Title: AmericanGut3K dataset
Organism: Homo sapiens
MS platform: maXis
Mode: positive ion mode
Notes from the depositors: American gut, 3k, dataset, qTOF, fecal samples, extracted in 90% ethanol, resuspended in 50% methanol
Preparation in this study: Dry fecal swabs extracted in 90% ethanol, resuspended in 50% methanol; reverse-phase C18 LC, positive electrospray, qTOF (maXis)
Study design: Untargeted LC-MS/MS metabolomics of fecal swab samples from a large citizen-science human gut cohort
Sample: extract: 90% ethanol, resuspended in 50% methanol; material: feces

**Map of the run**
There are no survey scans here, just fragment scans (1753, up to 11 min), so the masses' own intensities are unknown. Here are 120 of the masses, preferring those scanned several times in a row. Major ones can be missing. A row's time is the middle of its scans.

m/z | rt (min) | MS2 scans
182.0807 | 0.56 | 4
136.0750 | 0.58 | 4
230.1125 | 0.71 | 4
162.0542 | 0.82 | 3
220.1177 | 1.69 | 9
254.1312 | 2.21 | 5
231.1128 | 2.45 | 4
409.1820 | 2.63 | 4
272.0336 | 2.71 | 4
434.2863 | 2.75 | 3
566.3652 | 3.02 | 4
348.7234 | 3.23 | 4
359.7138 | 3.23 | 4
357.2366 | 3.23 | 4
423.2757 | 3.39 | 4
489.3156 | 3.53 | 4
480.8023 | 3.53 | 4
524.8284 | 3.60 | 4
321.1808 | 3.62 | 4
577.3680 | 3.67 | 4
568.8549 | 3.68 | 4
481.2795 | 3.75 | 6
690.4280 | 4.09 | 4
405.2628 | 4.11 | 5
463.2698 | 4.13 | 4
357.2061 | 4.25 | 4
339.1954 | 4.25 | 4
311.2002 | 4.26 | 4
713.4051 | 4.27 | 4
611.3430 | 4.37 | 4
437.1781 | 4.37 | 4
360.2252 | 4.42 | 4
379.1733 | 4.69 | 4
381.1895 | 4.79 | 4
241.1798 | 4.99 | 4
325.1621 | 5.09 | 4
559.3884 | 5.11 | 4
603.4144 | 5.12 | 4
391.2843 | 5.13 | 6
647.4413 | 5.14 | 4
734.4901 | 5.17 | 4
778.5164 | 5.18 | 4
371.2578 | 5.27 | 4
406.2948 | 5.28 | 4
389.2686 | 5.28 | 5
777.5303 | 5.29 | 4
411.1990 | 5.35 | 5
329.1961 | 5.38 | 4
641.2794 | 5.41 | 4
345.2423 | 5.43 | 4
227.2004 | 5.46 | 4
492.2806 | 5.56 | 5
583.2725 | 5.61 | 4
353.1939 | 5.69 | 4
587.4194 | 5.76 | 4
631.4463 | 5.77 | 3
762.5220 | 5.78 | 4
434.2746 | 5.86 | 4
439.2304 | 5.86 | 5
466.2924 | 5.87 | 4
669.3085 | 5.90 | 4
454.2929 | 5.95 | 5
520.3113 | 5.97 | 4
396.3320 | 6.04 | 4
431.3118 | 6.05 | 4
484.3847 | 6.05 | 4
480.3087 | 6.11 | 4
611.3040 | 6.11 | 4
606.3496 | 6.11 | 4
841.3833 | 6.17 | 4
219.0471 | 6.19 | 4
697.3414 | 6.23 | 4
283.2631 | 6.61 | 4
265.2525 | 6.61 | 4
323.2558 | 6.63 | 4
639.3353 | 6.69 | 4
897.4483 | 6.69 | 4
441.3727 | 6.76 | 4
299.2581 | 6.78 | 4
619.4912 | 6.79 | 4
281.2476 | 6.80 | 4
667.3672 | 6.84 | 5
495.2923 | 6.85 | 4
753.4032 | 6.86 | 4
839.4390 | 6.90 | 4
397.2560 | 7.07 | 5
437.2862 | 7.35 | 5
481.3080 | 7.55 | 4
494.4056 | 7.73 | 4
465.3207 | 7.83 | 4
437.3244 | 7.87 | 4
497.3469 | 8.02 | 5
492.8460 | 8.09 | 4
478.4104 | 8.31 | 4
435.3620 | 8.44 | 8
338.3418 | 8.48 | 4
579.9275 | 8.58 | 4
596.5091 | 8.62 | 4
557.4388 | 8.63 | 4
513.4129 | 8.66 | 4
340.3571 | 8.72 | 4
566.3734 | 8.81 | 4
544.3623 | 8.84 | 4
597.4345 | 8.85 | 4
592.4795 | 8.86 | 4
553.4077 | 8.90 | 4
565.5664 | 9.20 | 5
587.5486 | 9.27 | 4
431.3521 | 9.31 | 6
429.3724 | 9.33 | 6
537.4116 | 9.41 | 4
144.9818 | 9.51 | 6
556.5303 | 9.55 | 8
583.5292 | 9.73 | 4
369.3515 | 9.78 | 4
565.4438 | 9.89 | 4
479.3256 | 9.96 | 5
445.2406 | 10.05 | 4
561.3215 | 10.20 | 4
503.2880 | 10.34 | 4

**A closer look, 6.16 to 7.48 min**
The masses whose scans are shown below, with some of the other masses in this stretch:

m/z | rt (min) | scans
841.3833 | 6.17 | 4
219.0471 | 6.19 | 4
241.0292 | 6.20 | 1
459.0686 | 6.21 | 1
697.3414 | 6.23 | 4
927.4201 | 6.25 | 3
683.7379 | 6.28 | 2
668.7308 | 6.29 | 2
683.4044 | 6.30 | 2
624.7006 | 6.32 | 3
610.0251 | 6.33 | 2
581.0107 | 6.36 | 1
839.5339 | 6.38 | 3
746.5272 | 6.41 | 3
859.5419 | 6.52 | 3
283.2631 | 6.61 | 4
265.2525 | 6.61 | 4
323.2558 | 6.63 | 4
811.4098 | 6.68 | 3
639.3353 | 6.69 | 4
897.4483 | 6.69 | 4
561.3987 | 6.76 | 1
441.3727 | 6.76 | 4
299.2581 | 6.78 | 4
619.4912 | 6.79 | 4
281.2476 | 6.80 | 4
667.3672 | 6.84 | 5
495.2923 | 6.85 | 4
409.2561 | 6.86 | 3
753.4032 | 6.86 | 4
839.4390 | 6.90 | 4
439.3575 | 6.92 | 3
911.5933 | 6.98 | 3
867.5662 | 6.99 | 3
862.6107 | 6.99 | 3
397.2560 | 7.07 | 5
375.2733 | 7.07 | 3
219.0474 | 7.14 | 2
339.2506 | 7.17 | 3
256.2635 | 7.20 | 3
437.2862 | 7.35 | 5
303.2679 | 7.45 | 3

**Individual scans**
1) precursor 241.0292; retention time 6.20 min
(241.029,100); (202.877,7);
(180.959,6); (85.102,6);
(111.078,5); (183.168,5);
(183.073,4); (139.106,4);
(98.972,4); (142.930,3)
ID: Ion formula C12H10NaO2S+; adduct and structure open. This ion alone may not settle the call.

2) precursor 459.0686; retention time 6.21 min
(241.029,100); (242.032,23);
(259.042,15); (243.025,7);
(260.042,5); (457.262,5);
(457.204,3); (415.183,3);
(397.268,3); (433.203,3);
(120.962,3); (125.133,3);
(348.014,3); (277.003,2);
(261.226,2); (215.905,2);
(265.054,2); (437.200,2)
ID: Tentatively Diphenylsulfone, O=S(=O)(c1ccccc1)c1ccccc1 or a related isomer (C12H10O2S, [2M+Na]+). This ion alone may not settle the call. Confidence 0.55.

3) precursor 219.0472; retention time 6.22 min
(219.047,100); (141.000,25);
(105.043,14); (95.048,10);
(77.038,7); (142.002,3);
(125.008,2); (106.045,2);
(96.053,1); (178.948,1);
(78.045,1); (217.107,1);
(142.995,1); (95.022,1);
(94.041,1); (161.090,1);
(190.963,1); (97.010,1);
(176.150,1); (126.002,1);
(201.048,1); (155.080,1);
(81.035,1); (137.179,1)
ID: Elutes with scan 2, and the two masses fit one molecule, C12H10O2S, as [2M+Na]+ there and [M+H]+ here. Tentatively Diphenylsulfone, O=S(=O)(c1ccccc1)c1ccccc1 or a related isomer (C12H10O2S, [M+H]+). Confidence 0.56. Class: Benzene and substituted derivatives. This scan alone may not settle the call.
Peak assignments: m/z 77.038 C6H5+; m/z 141.000 C6H5O2S+ (C6H6 lost); m/z 219.047 C12H11O2S+ (precursor)
Candidates for C12H10O2S [M+H]+, with the chance of each: Diphenylsulfone, O=S(=O)(c1ccccc1)c1ccccc1: 30%; none of these: 70%

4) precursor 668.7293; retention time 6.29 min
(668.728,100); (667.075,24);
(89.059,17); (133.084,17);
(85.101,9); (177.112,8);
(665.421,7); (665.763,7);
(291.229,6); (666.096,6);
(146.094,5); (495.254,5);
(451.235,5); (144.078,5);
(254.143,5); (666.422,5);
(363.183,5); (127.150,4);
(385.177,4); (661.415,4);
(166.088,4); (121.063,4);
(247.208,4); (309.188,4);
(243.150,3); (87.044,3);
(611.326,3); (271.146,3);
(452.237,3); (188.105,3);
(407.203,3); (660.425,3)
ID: Low-mass fragments fit 89.059 C4H9O2+, 87.044 C4H7O2+, 85.101 C6H13+. Formula: undetermined. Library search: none.

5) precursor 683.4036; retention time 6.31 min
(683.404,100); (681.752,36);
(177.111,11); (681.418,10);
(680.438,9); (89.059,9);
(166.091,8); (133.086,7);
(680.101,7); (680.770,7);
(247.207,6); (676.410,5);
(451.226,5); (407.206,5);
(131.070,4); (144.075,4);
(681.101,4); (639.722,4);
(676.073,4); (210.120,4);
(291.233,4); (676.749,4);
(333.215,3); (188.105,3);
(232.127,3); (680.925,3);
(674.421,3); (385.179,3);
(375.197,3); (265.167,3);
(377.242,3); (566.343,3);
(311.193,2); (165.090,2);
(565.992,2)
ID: Low-mass fragments fit 144.075 C5H10N3O2+, 89.059 C4H9O2+. Formula: undetermined. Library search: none.

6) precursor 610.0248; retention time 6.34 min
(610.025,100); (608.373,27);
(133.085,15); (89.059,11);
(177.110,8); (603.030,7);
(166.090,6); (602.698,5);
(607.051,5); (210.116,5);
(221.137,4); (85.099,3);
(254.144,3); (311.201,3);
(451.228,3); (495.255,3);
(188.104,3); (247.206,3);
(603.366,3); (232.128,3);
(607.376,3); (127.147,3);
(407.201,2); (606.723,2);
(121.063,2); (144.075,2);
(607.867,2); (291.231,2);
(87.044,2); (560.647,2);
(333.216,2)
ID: Low-mass fragments fit 89.059 C4H9O2+, 87.044 C4H7O2+. Formula: undetermined. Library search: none.

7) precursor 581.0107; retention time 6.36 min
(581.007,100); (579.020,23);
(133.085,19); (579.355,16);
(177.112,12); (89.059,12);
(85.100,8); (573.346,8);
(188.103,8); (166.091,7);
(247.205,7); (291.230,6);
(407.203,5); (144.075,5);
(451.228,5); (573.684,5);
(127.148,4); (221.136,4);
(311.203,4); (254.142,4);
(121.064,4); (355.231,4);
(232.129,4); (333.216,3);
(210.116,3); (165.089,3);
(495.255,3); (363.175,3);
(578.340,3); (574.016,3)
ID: Low-mass fragments fit 127.148 C9H19+, 89.059 C4H9O2+. Formula: undetermined. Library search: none.

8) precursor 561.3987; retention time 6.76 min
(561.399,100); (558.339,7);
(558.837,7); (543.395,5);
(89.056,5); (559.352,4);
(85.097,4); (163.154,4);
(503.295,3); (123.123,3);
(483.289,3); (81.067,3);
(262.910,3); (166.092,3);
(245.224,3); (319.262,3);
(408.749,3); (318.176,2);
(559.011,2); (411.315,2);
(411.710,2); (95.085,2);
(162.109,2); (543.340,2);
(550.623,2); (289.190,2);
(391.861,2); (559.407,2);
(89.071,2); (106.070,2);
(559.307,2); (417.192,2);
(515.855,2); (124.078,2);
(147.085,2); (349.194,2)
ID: Ion formula probably C28H58NaO9+. This scan alone may not settle the call.

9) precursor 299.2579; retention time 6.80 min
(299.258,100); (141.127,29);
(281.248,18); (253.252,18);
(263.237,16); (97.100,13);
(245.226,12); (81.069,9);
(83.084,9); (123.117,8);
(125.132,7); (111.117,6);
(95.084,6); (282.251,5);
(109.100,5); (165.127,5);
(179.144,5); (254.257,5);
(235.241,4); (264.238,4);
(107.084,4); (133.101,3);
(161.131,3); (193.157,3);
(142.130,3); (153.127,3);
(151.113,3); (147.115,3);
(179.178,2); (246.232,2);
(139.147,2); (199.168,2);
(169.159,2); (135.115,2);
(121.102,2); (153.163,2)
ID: Ion formula C18H35O3+; adduct and structure open. Confidence 1.00.
Peak assignments: m/z 81.069 C6H9+; m/z 95.084 C7H11+; m/z 97.100 C7H13+; m/z 107.084 C8H11+; m/z 111.117 C8H15+; m/z 123.117 C9H15+; m/z 125.132 C9H17+; m/z 133.101 C10H13+; m/z 139.147 C10H19+; m/z 141.127 C9H17O+; m/z 153.127 C10H17O+; m/z 153.163 C11H21+; m/z 161.131 C12H17+; m/z 169.159 C11H21O+; m/z 179.178 C13H23+; m/z 199.168 C12H23O2+; m/z 235.241 C17H31+ (CH2O2 + H2O lost); m/z 245.226 C18H29+ (3 H2O lost); m/z 253.252 C17H33O+ (CH2O2 lost); m/z 263.237 C18H31O+ (2 H2O lost); m/z 281.248 C18H33O2+ (H2O lost); m/z 299.258 C18H35O3+ (precursor)

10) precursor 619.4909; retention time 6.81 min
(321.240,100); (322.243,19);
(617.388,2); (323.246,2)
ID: Ion formula probably C36H68NaO6+. Confidence 0.82.

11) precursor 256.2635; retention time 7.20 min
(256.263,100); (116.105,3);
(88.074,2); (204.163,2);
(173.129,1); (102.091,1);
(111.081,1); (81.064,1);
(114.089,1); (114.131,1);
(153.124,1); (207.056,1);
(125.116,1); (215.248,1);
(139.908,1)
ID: C16H34NO+; most likely C16H33NO as [M+H]+. No structure assigned.

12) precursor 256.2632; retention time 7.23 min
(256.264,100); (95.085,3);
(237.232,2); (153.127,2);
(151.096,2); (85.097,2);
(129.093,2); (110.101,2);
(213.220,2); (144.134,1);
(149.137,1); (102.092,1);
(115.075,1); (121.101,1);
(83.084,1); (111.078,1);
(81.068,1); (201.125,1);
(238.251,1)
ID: C16H34NO+; most likely C16H33NO as [M+H]+. No structure assigned.

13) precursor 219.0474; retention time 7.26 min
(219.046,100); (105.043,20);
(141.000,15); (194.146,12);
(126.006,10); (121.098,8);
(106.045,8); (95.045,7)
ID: Ion formula probably C12H11O2S+.

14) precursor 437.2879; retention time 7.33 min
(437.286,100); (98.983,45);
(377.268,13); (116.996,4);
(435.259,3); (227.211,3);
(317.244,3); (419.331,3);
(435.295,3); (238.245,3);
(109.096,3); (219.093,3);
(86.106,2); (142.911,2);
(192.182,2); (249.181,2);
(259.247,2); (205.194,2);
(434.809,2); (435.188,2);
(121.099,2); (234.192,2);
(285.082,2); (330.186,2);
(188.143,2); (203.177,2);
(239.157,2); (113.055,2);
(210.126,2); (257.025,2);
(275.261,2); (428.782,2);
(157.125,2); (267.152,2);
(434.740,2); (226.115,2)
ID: Ion formula probably C25H41O6+. This scan alone may not settle the call.

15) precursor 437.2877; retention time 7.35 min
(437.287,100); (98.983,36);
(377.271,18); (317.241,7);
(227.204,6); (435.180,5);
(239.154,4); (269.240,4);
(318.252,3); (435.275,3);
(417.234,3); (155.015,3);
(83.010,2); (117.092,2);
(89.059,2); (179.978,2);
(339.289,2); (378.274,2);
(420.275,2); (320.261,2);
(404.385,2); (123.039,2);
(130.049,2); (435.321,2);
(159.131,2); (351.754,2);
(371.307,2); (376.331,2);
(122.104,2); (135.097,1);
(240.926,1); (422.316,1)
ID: Low-mass fragments fit 130.049 C5H8NO3+, 89.059 C4H9O2+. Formula: undetermined. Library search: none.

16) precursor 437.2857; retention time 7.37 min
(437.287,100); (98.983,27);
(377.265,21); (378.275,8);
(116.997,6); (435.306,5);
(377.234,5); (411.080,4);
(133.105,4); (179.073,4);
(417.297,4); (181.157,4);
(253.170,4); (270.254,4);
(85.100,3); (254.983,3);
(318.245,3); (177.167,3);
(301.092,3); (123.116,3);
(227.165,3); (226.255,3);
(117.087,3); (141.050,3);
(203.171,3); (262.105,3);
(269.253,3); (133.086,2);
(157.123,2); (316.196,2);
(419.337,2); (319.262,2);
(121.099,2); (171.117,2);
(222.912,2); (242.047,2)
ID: Ion formula probably C23H42NaO6+. This scan alone may not settle the call. Confidence 0.51.
Peak assignments: m/z 85.100 C6H13+; m/z 123.116 C9H15+; m/z 171.117 C13H15+; m/z 181.157 C10H22NaO+; m/z 227.165 C13H23O3+; m/z 319.262 C21H35O2+; m/z 377.265 C21H38NaO4+ (C2H4O2 lost); m/z 437.287 C23H42NaO6+ (precursor)

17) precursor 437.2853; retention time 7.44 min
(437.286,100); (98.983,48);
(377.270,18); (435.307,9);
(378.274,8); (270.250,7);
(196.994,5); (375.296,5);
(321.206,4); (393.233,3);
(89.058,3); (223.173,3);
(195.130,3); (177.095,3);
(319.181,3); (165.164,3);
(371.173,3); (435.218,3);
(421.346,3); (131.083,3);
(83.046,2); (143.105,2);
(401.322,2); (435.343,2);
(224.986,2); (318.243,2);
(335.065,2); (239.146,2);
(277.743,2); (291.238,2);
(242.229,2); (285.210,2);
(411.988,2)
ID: Ion formula probably C23H42NaO6+. This scan alone may not settle the call. Confidence 0.75.
Peak assignments: m/z 83.046 C3H8NaO+; m/z 165.164 C12H21+; m/z 377.270 C23H37O4+; m/z 437.286 C23H42NaO6+ (precursor)

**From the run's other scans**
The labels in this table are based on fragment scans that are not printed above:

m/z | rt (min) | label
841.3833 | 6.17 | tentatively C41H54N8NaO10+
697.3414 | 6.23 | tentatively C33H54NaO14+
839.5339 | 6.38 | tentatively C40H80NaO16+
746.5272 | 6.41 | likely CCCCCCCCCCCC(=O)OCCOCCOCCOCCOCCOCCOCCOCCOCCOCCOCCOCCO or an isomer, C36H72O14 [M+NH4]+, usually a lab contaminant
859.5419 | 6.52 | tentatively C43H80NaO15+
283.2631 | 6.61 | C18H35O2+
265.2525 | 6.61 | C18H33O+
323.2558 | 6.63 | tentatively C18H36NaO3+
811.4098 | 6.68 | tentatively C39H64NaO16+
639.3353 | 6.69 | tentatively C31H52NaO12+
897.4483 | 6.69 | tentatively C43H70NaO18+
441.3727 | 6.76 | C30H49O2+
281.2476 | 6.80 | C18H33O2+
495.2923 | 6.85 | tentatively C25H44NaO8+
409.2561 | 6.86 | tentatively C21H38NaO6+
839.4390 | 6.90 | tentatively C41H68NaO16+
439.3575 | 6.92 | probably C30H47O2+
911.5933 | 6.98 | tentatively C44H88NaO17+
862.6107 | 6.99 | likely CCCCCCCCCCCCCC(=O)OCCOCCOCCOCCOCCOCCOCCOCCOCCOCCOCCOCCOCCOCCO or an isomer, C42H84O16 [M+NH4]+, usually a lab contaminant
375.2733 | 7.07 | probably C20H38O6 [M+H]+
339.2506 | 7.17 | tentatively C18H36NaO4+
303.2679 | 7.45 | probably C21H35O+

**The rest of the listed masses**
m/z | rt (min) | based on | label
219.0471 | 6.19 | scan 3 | tentatively Diphenylsulfone or an isomer, C12H10O2S [M+H]+, usually a lab contaminant
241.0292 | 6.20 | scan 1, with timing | probably [M+Na]+ of the molecule that gives 219.0471 (tentatively Diphenylsulfone or an isomer), usually a lab contaminant
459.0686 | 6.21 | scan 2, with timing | probably [2M+Na]+ of the molecule that gives 219.0471 (tentatively Diphenylsulfone or an isomer), usually a lab contaminant
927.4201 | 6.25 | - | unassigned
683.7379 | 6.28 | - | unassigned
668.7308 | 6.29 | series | likely a PEG-type polymer or detergent, one of a series with steps of C2H4O
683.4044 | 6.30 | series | likely a PEG-type polymer or detergent, one of a series with steps of C2H4O
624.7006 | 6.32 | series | likely a PEG-type polymer or detergent, one of a series with steps of C2H4O
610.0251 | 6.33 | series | likely a PEG-type polymer or detergent, one of a series with steps of C2H4O
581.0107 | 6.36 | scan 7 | unassigned
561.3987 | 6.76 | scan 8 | tentatively C28H58NaO9+
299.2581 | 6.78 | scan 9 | C18H35O3+
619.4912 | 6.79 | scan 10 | tentatively C36H68NaO6+
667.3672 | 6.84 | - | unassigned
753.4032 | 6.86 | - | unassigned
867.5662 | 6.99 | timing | probably [M+Na]+ of the molecule that gives 862.6107 (C42H84O16), usually a lab contaminant
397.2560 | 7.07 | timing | probably [M+Na]+ of the molecule that gives 375.2733 (C20H38O6)
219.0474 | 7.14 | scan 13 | tentatively C12H11O2S+
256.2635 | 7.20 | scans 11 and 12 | probably C16H33NO [M+H]+
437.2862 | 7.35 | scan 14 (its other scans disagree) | tentatively C25H41O6+

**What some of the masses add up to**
- At 6.19 min, 3 masses probably come from one molecule, tentatively Diphenylsulfone or an isomer (C12H10O2S), usually a lab contaminant: 219.0471 [M+H]+, 241.0292 [M+Na]+ and 459.0686 [2M+Na]+.
- At 6.99 min, 2 masses probably come from one molecule, likely CCCCCCCCCCCCCC(=O)OCCOCCOCCOCCOCCOCCOCCOCCOCCOCCOCCOCCOCCOCCO or an isomer (C42H84O16), usually a lab contaminant: 862.6107 [M+NH4]+ and 867.5662 [M+Na]+.
- At 7.07 min, 2 masses probably come from one molecule, C20H38O6: 375.2733 [M+H]+ and 397.2560 [M+Na]+.